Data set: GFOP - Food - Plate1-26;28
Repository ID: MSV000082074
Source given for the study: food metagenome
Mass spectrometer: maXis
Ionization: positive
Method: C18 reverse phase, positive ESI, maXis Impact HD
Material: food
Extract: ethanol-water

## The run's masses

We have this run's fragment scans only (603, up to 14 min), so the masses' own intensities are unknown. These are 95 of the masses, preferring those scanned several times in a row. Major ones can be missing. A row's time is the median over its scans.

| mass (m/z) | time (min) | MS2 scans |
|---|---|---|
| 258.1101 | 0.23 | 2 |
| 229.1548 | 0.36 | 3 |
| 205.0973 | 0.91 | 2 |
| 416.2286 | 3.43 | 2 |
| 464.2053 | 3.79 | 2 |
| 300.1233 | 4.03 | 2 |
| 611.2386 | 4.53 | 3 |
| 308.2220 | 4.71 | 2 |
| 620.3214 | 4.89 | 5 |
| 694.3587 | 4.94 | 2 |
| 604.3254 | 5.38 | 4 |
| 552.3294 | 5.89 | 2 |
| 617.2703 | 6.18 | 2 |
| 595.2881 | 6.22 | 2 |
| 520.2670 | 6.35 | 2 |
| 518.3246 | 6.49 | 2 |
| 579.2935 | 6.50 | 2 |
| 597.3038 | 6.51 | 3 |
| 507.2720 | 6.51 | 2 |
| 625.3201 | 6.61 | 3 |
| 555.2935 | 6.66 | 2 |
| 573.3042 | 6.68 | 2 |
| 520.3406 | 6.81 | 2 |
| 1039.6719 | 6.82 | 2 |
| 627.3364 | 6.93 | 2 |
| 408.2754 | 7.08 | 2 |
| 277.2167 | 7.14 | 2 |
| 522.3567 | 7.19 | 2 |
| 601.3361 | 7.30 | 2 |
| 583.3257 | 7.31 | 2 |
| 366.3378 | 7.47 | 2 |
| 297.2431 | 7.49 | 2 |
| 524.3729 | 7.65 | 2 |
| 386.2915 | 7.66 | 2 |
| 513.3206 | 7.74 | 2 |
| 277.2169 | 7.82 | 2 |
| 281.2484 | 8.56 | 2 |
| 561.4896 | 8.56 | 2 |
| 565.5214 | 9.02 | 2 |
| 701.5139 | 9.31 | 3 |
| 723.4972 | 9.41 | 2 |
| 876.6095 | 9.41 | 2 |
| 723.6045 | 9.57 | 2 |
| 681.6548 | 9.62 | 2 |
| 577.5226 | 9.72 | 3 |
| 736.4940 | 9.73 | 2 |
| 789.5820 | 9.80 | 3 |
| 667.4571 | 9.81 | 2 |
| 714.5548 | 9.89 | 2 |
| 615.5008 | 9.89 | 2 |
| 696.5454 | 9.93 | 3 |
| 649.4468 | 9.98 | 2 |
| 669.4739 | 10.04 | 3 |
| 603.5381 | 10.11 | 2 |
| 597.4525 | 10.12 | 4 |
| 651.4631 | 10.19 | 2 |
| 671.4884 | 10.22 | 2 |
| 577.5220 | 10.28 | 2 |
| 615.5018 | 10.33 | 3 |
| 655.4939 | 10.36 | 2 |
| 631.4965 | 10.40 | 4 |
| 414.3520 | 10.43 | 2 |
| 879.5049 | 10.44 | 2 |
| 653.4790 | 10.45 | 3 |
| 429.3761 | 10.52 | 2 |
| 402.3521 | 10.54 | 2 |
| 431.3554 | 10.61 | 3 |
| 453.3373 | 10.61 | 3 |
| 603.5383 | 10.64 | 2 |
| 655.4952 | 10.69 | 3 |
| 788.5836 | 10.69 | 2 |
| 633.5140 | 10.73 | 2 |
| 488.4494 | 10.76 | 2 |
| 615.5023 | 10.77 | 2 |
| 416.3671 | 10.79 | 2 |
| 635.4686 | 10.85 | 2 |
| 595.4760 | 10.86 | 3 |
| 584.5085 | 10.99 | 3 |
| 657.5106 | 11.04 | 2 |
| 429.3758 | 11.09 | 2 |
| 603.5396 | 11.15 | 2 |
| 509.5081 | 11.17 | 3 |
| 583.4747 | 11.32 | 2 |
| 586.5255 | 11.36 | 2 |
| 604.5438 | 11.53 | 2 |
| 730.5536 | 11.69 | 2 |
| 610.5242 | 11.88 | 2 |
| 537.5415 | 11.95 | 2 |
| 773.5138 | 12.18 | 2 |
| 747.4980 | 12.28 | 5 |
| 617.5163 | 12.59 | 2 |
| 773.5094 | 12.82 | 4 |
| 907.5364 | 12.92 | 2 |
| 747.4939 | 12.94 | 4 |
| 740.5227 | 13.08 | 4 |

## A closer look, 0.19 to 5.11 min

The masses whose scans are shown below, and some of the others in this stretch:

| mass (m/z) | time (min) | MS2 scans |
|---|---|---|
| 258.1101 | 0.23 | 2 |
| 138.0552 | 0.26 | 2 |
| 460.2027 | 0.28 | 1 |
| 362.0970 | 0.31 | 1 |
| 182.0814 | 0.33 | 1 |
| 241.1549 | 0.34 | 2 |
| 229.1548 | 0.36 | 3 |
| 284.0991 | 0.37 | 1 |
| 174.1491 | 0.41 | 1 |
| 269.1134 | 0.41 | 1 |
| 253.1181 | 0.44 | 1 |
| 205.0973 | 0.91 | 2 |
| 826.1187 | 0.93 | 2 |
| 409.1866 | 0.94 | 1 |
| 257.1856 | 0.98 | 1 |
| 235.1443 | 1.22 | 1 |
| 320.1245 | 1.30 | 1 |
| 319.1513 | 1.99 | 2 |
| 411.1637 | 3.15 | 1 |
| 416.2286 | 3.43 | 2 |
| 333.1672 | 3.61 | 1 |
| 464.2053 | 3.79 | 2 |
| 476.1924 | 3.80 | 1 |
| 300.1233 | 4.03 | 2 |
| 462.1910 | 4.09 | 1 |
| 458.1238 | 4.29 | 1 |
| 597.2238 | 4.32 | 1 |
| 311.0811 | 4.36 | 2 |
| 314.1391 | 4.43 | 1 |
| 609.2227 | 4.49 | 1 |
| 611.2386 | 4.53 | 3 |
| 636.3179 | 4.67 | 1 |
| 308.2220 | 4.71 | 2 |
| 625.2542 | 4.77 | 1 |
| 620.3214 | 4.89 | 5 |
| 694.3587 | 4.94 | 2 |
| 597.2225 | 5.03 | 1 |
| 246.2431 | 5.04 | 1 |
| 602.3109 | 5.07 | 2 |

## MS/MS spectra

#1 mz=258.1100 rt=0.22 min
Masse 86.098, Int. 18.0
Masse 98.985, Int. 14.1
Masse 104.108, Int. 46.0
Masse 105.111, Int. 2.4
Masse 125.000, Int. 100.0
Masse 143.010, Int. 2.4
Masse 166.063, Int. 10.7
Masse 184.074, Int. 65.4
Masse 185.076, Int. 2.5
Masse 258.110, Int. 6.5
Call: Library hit: Glycero-3-phosphocholine; C8H20NO6P; [M+H]+; C[N+](C)(C)CCOP(=O)([O-])OCC(O)CO. Compound class: Lipids and lipid-like molecules / Glycerophospholipids.
Assigned peaks:
- 258.110: precursor
- 184.074: C5H15NO4P+ phosphocholine head group
- 166.063: C5H13NO3P+ from *P(=O)([O-])OCC[N+](C)(C)C
- 125.000: C2H6O4P+
- 104.108: C5H14NO+ choline
- 98.985: H4O4P+
- 86.098: C5H12N+

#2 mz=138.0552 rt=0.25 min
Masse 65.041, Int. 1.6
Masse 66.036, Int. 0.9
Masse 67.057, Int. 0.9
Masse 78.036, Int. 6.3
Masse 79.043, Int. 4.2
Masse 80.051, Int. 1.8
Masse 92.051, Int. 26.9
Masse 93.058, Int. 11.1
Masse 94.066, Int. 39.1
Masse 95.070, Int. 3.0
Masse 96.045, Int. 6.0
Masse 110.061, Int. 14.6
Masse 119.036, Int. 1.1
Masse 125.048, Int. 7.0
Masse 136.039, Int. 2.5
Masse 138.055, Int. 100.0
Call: Composition C7H8NO2+; not identified further. Class: Pyridines and derivatives.
Assigned peaks:
- 138.055: precursor
- 125.048: C6H7NO2+•
- 110.061: C6H8NO+ loss of CO
- 96.045: C5H6NO+ loss of C2H2O
- 94.066: C6H8N+ loss of CO2
- 93.058: C6H7N+•
- 92.051: C6H6N+ loss of CH2O2
- 80.051: C5H6N+ loss of C2H2O2
- 79.043: C5H5N+•

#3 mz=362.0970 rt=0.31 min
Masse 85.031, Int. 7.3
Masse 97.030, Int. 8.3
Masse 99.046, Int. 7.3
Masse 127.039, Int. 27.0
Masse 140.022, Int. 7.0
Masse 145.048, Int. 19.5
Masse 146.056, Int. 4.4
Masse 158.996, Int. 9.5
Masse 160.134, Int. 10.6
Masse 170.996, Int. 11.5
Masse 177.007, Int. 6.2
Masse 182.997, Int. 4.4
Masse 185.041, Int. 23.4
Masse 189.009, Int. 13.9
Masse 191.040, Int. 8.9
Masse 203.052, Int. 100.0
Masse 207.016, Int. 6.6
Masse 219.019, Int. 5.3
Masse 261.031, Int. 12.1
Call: Fragments with one fitting formula: 97.030 C5H5O2+.

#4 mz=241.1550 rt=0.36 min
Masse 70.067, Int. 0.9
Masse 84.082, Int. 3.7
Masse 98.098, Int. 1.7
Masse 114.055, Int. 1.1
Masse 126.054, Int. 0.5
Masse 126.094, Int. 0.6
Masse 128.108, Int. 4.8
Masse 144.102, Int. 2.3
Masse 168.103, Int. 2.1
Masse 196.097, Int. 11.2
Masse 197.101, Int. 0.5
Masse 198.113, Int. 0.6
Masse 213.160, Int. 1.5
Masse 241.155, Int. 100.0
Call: Composition C12H21N2O3+; not identified further.
Assigned peaks:
- 241.155: precursor
- 213.160: C11H21N2O2+ loss of CO
- 198.113: C10H16NO3+ loss of C2H5N
- 196.097: C10H14NO3+ loss of C2H7N
- 168.103: C9H14NO2+ loss of C3H7NO
- 144.102: C7H14NO2+ loss of C5H7NO
- 128.108: C7H14NO+
- 114.055: C5H8NO2+
- 98.098: C6H12N+
- 84.082: C5H10N+

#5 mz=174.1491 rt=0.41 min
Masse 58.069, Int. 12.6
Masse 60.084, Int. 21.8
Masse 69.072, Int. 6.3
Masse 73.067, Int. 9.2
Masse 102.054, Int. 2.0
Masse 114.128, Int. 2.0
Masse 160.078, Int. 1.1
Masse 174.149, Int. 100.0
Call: Composition C9H20NO2+; not identified further. This scan alone may not settle the call.

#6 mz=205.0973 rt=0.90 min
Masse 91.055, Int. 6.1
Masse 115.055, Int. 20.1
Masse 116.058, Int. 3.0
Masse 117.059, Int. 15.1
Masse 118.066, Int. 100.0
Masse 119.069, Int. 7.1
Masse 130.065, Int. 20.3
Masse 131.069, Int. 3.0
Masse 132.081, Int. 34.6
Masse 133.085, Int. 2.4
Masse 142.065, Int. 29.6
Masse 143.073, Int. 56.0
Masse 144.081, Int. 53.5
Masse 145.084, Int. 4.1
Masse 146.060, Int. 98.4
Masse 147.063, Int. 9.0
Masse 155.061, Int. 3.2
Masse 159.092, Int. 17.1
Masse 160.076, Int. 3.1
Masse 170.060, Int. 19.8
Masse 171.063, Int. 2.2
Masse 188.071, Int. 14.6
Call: Level 2: Tryptophan | C11H12N2O2 | [M+H]+ | NC(Cc1c[nH]c2ccccc12)C(=O)O A positional isomer or stereoisomer could give the same spectrum. Class: Organoheterocyclic compounds > Indoles and derivatives.
Assigned peaks:
- 188.071: C11H10NO2+ loss of NH3
- 170.060: C11H8NO+ loss of H2O + NH3
- 159.092: C10H11N2+ tryptophan immonium
- 146.060: C9H8NO+ loss of C2H5NO
- 144.081: C10H10N+ loss of CH3NO2
- 143.073: C10H9N+•
- 142.065: C10H8N+ loss of CH5NO2
- 132.081: C9H10N+ from *Cc1c[nH]c2ccccc12
- 130.065: C9H8N+ indolylmethyl (quinolinium)
- 118.066: C8H8N+ from *c1c[nH]c2ccccc12
- 115.055: C9H7+ loss of C2H6N2O2
- 91.055: C7H7+

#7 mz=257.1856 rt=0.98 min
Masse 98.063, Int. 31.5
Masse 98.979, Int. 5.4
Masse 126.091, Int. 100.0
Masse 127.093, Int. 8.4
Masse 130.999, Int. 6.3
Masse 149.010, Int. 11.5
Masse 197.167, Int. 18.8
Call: Ion formula probably C13H25N2O3+.
Assigned peaks:
- 197.167: C11H21N2O+ loss of C2H4O2
- 126.091: C7H12NO+

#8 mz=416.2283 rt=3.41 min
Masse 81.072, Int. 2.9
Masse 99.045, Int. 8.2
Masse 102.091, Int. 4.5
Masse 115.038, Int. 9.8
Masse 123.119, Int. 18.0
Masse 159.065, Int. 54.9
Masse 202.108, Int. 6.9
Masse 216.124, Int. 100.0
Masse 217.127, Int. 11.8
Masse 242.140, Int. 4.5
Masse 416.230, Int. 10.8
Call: C20H34NO8+; most likely C20H33NO8 as [M+H]+. No structure assigned.
Assigned peaks:
- 416.230: precursor
- 242.140: C12H20NO4+
- 216.124: C10H18NO4+
- 202.108: C9H16NO4+
- 159.065: C7H11O4+
- 102.091: C5H12NO+
- 99.045: C5H7O2+

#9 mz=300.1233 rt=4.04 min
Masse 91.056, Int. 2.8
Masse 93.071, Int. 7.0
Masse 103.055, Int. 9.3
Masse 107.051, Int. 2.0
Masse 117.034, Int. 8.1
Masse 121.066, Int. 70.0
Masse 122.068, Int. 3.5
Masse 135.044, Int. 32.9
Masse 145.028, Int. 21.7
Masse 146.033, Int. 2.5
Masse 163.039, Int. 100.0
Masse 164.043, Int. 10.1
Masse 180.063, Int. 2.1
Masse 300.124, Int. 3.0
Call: C17H17NO4, seen as [M+H]+. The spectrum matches n-trans-caffeoyltyramine, O=C(C=Cc1ccc(O)c(O)c1)NCCc1ccc(O)cc1 (MSI level 2).
Assigned peaks:
- 300.124: precursor
- 163.039: C9H7O3+ caffeoyl acylium
- 135.044: C8H7O2+ from *C=Cc1ccc(O)c(O)c1
- 121.066: C8H9O+ from *CCc1ccc(O)cc1
- 117.034: C8H5O+
- 107.051: C7H7O+ hydroxybenzyl
- 103.055: C8H7+
- 93.071: C7H9+
- 91.056: C7H7+ benzyl/tropylium

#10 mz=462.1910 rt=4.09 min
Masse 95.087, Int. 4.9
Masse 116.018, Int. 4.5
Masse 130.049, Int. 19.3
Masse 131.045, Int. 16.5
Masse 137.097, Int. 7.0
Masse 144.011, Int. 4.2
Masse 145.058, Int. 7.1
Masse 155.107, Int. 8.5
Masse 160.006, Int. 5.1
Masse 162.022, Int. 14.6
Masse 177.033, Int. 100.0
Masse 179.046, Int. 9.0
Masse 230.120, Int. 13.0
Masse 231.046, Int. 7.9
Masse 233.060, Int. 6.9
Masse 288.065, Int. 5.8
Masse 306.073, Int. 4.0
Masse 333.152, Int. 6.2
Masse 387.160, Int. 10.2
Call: C19H32N3O8S+; most likely C19H31N3O8S as [M+H]+. No structure assigned. Class: Carboxylic acids and derivatives.
Assigned peaks:
- 387.160: C17H27N2O6S+ loss of C2H5NO2
- 288.065: C10H14N3O5S+
- 230.120: C14H16NO2+
- 179.046: C8H7N2O3+
- 160.006: C5H6NO3S+
- 155.107: C9H15O2+
- 137.097: C9H13O+
- 131.045: C4H7N2O3+
- 95.087: C7H11+

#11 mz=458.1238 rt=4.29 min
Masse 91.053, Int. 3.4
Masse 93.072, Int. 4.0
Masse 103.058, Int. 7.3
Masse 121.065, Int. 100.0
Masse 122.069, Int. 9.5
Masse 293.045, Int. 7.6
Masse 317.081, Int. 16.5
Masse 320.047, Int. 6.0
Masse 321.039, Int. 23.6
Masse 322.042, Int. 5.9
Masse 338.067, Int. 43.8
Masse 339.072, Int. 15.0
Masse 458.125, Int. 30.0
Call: Tentative formulas, best first: C18H24N3O9S+ 0.28.

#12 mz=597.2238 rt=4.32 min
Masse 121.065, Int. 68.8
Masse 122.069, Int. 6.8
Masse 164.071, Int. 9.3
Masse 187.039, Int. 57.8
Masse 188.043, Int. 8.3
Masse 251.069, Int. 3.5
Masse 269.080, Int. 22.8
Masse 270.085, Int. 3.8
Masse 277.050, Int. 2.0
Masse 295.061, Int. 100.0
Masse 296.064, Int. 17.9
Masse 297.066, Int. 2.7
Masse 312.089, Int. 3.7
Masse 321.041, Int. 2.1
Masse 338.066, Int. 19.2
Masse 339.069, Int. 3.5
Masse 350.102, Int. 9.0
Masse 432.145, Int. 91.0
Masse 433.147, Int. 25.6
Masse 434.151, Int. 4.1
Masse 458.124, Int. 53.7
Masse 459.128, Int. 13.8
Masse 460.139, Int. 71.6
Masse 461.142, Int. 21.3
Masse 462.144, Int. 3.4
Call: [M+H]+ of C34H32N2O8; best candidate, uncertain: Cannabisin B, O=C(NCCc1ccc(O)cc1)C1=Cc2cc(O)c(O)cc2C(c2ccc(O)c(O)c2)C1C(=O)NCCc1ccc(O)cc1.
Chance of each structure for C34H32N2O8 [M+H]+:
- Cannabisin B, O=C(NCCc1ccc(O)cc1)C1=Cc2cc(O)c(O)cc2C(c2ccc(O)c(O)c2)C1C(=O)NCCc1ccc(O)cc1: 50%
- O=C(C=C1c2ccc(O)c(O)c2C(c2ccc(O)c(O)c2)C1C(=O)NCCc1ccc(O)cc1)NCCc1ccc(O)cc1: 5%
- O=C(C=C1c2cc(O)c(O)cc2C(c2ccc(O)c(O)c2)C1C(=O)NCCc1ccc(O)cc1)NCCc1ccc(O)cc1: 4%
- O=C(NCCc1ccc(O)cc1)C1C(=Cc2ccc(O)c(O)c2)C(=O)N(CCc2ccc(O)cc2)C1c1ccc(O)c(O)c1: 3%
- other: 38%
Assigned peaks:
- 460.139: C26H22NO7+
- 458.124: C26H20NO7+
- 432.145: C25H22NO6+
- 338.066: C18H12NO6+
- 295.061: C17H11O5+
- 187.039: C11H7O3+
- 164.071: C9H10NO2+
- 121.065: C8H9O+

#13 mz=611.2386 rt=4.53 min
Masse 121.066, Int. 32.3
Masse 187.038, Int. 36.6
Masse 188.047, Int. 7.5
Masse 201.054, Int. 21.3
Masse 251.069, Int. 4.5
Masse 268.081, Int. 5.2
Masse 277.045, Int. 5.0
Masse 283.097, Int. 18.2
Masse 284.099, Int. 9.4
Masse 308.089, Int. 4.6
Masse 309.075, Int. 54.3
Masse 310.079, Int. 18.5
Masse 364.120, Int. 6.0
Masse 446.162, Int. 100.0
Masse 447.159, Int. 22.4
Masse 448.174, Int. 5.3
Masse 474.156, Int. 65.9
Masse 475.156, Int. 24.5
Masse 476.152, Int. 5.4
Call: C35H35N2O8+; most likely C35H34N2O8 as [M+H]+. No structure assigned.
Assigned peaks:
- 476.152: C30H22NO5+
- 475.156: C31H23O5+
- 474.156: C27H24NO7+
- 448.174: C33H22NO+
- 446.162: C26H24NO6+
- 364.120: C21H18NO5+
- 309.075: C18H13O5+
- 283.097: C17H15O4+
- 251.069: C11H11N2O5+
- 121.066: C8H9O+

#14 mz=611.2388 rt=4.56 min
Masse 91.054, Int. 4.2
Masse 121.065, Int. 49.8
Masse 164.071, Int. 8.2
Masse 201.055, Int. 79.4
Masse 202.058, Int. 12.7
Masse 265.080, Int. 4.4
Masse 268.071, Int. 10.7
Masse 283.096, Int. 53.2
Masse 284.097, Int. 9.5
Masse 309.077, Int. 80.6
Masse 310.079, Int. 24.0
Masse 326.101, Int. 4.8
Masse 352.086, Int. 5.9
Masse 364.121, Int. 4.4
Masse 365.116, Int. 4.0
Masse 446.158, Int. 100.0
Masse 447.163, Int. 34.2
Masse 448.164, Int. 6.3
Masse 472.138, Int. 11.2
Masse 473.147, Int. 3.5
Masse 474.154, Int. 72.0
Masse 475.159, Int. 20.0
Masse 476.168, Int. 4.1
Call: C35H35N2O8+; most likely C35H34N2O8 as [M+H]+. No structure assigned.
Assigned peaks:
- 476.168: C34H22NO2+
- 446.158: C33H20NO+
- 364.121: C21H18NO5+
- 309.077: C18H13O5+
- 268.071: C11H12N2O6+•
- 201.055: C12H9O3+
- 164.071: C9H10NO2+
- 121.065: C8H9O+
- 91.054: C7H7+

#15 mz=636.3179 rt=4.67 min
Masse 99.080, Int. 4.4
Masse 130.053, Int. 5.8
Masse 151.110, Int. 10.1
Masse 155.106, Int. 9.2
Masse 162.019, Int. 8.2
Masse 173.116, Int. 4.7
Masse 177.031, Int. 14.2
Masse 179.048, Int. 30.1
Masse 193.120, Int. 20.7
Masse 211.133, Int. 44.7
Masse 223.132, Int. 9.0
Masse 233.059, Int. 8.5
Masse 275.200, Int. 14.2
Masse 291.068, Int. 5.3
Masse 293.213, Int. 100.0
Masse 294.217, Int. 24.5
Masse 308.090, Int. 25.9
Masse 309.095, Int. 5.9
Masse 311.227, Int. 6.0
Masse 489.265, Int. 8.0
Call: C28H50N3O11S+; most likely C28H49N3O11S as [M+H]+. No structure assigned.
Assigned peaks:
- 308.090: C13H14N3O6+
- 293.213: C18H29O3+
- 275.200: C13H27N2O4+
- 233.059: C8H13N2O4S+
- 211.133: C12H19O3+
- 193.120: C7H17N2O4+
- 177.031: C8H5N2O3+

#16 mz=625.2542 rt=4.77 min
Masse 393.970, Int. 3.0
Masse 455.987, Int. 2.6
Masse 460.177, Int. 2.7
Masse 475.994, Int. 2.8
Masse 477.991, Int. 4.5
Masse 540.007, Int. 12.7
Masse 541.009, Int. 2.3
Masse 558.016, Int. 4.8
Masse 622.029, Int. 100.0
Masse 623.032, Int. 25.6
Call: Ion formula probably C36H37N2O8+. Some main peaks are unassigned, so the spectrum may be mixed.

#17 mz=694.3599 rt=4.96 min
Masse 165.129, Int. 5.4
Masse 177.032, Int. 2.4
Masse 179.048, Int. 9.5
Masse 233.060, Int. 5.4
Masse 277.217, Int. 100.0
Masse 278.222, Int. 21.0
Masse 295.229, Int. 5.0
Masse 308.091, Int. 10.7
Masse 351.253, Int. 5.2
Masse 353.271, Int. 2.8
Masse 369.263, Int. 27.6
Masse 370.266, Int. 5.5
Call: Fragments with one fitting formula: 165.129 C11H17O+. Tentative formulas, best first: C37H53NNaO10+ 0.10.

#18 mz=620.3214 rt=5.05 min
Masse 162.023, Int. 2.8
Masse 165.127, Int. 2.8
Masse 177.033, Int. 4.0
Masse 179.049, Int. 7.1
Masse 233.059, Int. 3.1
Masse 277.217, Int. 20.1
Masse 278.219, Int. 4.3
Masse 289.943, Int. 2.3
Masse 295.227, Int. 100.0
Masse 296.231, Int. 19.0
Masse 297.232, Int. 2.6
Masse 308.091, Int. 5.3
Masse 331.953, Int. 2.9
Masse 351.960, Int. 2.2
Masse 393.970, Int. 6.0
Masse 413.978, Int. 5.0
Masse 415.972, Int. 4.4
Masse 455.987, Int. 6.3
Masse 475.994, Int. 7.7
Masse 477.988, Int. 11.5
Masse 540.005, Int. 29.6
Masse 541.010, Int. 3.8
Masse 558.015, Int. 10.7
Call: Ion formula probably C28H50N3O10S+. This ion alone may not settle the call.
Assigned peaks:
- 277.217: C18H29O2+

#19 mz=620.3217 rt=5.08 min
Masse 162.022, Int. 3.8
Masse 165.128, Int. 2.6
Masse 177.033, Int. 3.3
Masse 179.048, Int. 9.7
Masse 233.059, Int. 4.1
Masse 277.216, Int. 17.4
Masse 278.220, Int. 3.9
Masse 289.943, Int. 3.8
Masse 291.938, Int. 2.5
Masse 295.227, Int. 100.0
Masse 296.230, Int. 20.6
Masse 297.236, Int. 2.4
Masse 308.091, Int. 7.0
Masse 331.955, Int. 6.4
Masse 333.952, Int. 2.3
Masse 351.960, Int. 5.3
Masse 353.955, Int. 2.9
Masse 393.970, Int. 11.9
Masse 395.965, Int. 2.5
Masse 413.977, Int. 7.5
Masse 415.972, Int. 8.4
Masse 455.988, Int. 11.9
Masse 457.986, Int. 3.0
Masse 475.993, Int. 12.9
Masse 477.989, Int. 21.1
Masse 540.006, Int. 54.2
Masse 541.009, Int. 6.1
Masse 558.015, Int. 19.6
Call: Ion formula probably C28H50N3O10S+. This ion alone may not settle the call.

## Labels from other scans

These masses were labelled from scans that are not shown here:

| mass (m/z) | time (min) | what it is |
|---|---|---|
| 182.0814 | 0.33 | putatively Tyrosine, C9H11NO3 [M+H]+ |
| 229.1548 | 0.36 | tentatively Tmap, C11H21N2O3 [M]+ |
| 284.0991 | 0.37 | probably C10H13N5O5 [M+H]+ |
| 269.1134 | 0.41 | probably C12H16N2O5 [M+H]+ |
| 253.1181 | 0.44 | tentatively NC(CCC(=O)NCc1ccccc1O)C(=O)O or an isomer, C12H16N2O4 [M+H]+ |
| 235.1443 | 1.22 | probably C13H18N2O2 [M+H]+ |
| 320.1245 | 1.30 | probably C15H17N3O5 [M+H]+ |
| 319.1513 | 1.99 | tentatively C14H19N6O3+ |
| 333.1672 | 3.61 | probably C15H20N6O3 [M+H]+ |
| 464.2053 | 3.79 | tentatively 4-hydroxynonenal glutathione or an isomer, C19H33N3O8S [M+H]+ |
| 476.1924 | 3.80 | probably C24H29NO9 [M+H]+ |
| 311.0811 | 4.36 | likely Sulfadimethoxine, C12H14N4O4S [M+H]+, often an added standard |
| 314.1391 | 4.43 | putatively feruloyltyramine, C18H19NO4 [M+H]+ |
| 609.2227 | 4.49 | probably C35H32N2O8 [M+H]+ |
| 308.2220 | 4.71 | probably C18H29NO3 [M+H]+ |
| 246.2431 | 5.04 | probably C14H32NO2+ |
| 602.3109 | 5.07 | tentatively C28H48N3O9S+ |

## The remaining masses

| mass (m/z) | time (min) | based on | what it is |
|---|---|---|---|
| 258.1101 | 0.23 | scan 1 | putatively Glycero-3-phosphocholine, C8H20NO6P [M+H]+ |
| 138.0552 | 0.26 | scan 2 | C7H8NO2+ |
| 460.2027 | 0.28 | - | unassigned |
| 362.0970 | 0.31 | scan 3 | unassigned |
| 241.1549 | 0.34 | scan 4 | C12H21N2O3+ |
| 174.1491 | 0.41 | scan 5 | probably C9H20NO2+ |
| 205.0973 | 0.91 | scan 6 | putatively Tryptophan, C11H12N2O2 [M+H]+ |
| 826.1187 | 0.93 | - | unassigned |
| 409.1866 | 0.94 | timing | probably [2M+H]+ of the molecule that gives 205.0973 (putatively Tryptophan) |
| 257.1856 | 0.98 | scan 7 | tentatively C13H25N2O3+ |
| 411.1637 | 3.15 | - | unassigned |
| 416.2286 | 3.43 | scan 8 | probably C20H33NO8 [M+H]+ |
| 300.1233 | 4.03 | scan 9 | putatively n-trans-caffeoyltyramine, C17H17NO4 [M+H]+ |
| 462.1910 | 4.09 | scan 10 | probably C19H31N3O8S [M+H]+ |
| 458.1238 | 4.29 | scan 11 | unassigned |
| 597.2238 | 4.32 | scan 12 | tentatively Cannabisin B, C34H32N2O8 [M+H]+ |
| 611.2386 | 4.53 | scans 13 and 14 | probably C35H34N2O8 [M+H]+ |
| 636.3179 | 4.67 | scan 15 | probably C28H49N3O11S [M+H]+ |
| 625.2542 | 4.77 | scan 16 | tentatively C36H37N2O8+ (the spectrum may be mixed) |
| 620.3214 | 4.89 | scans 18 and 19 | tentatively C28H50N3O10S+ |
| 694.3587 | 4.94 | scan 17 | unassigned |
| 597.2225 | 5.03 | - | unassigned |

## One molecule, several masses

- At 0.91 min, 2 masses probably come from one molecule, putatively Tryptophan (C11H12N2O2): 205.0973 [M+H]+ and 409.1866 [2M+H]+.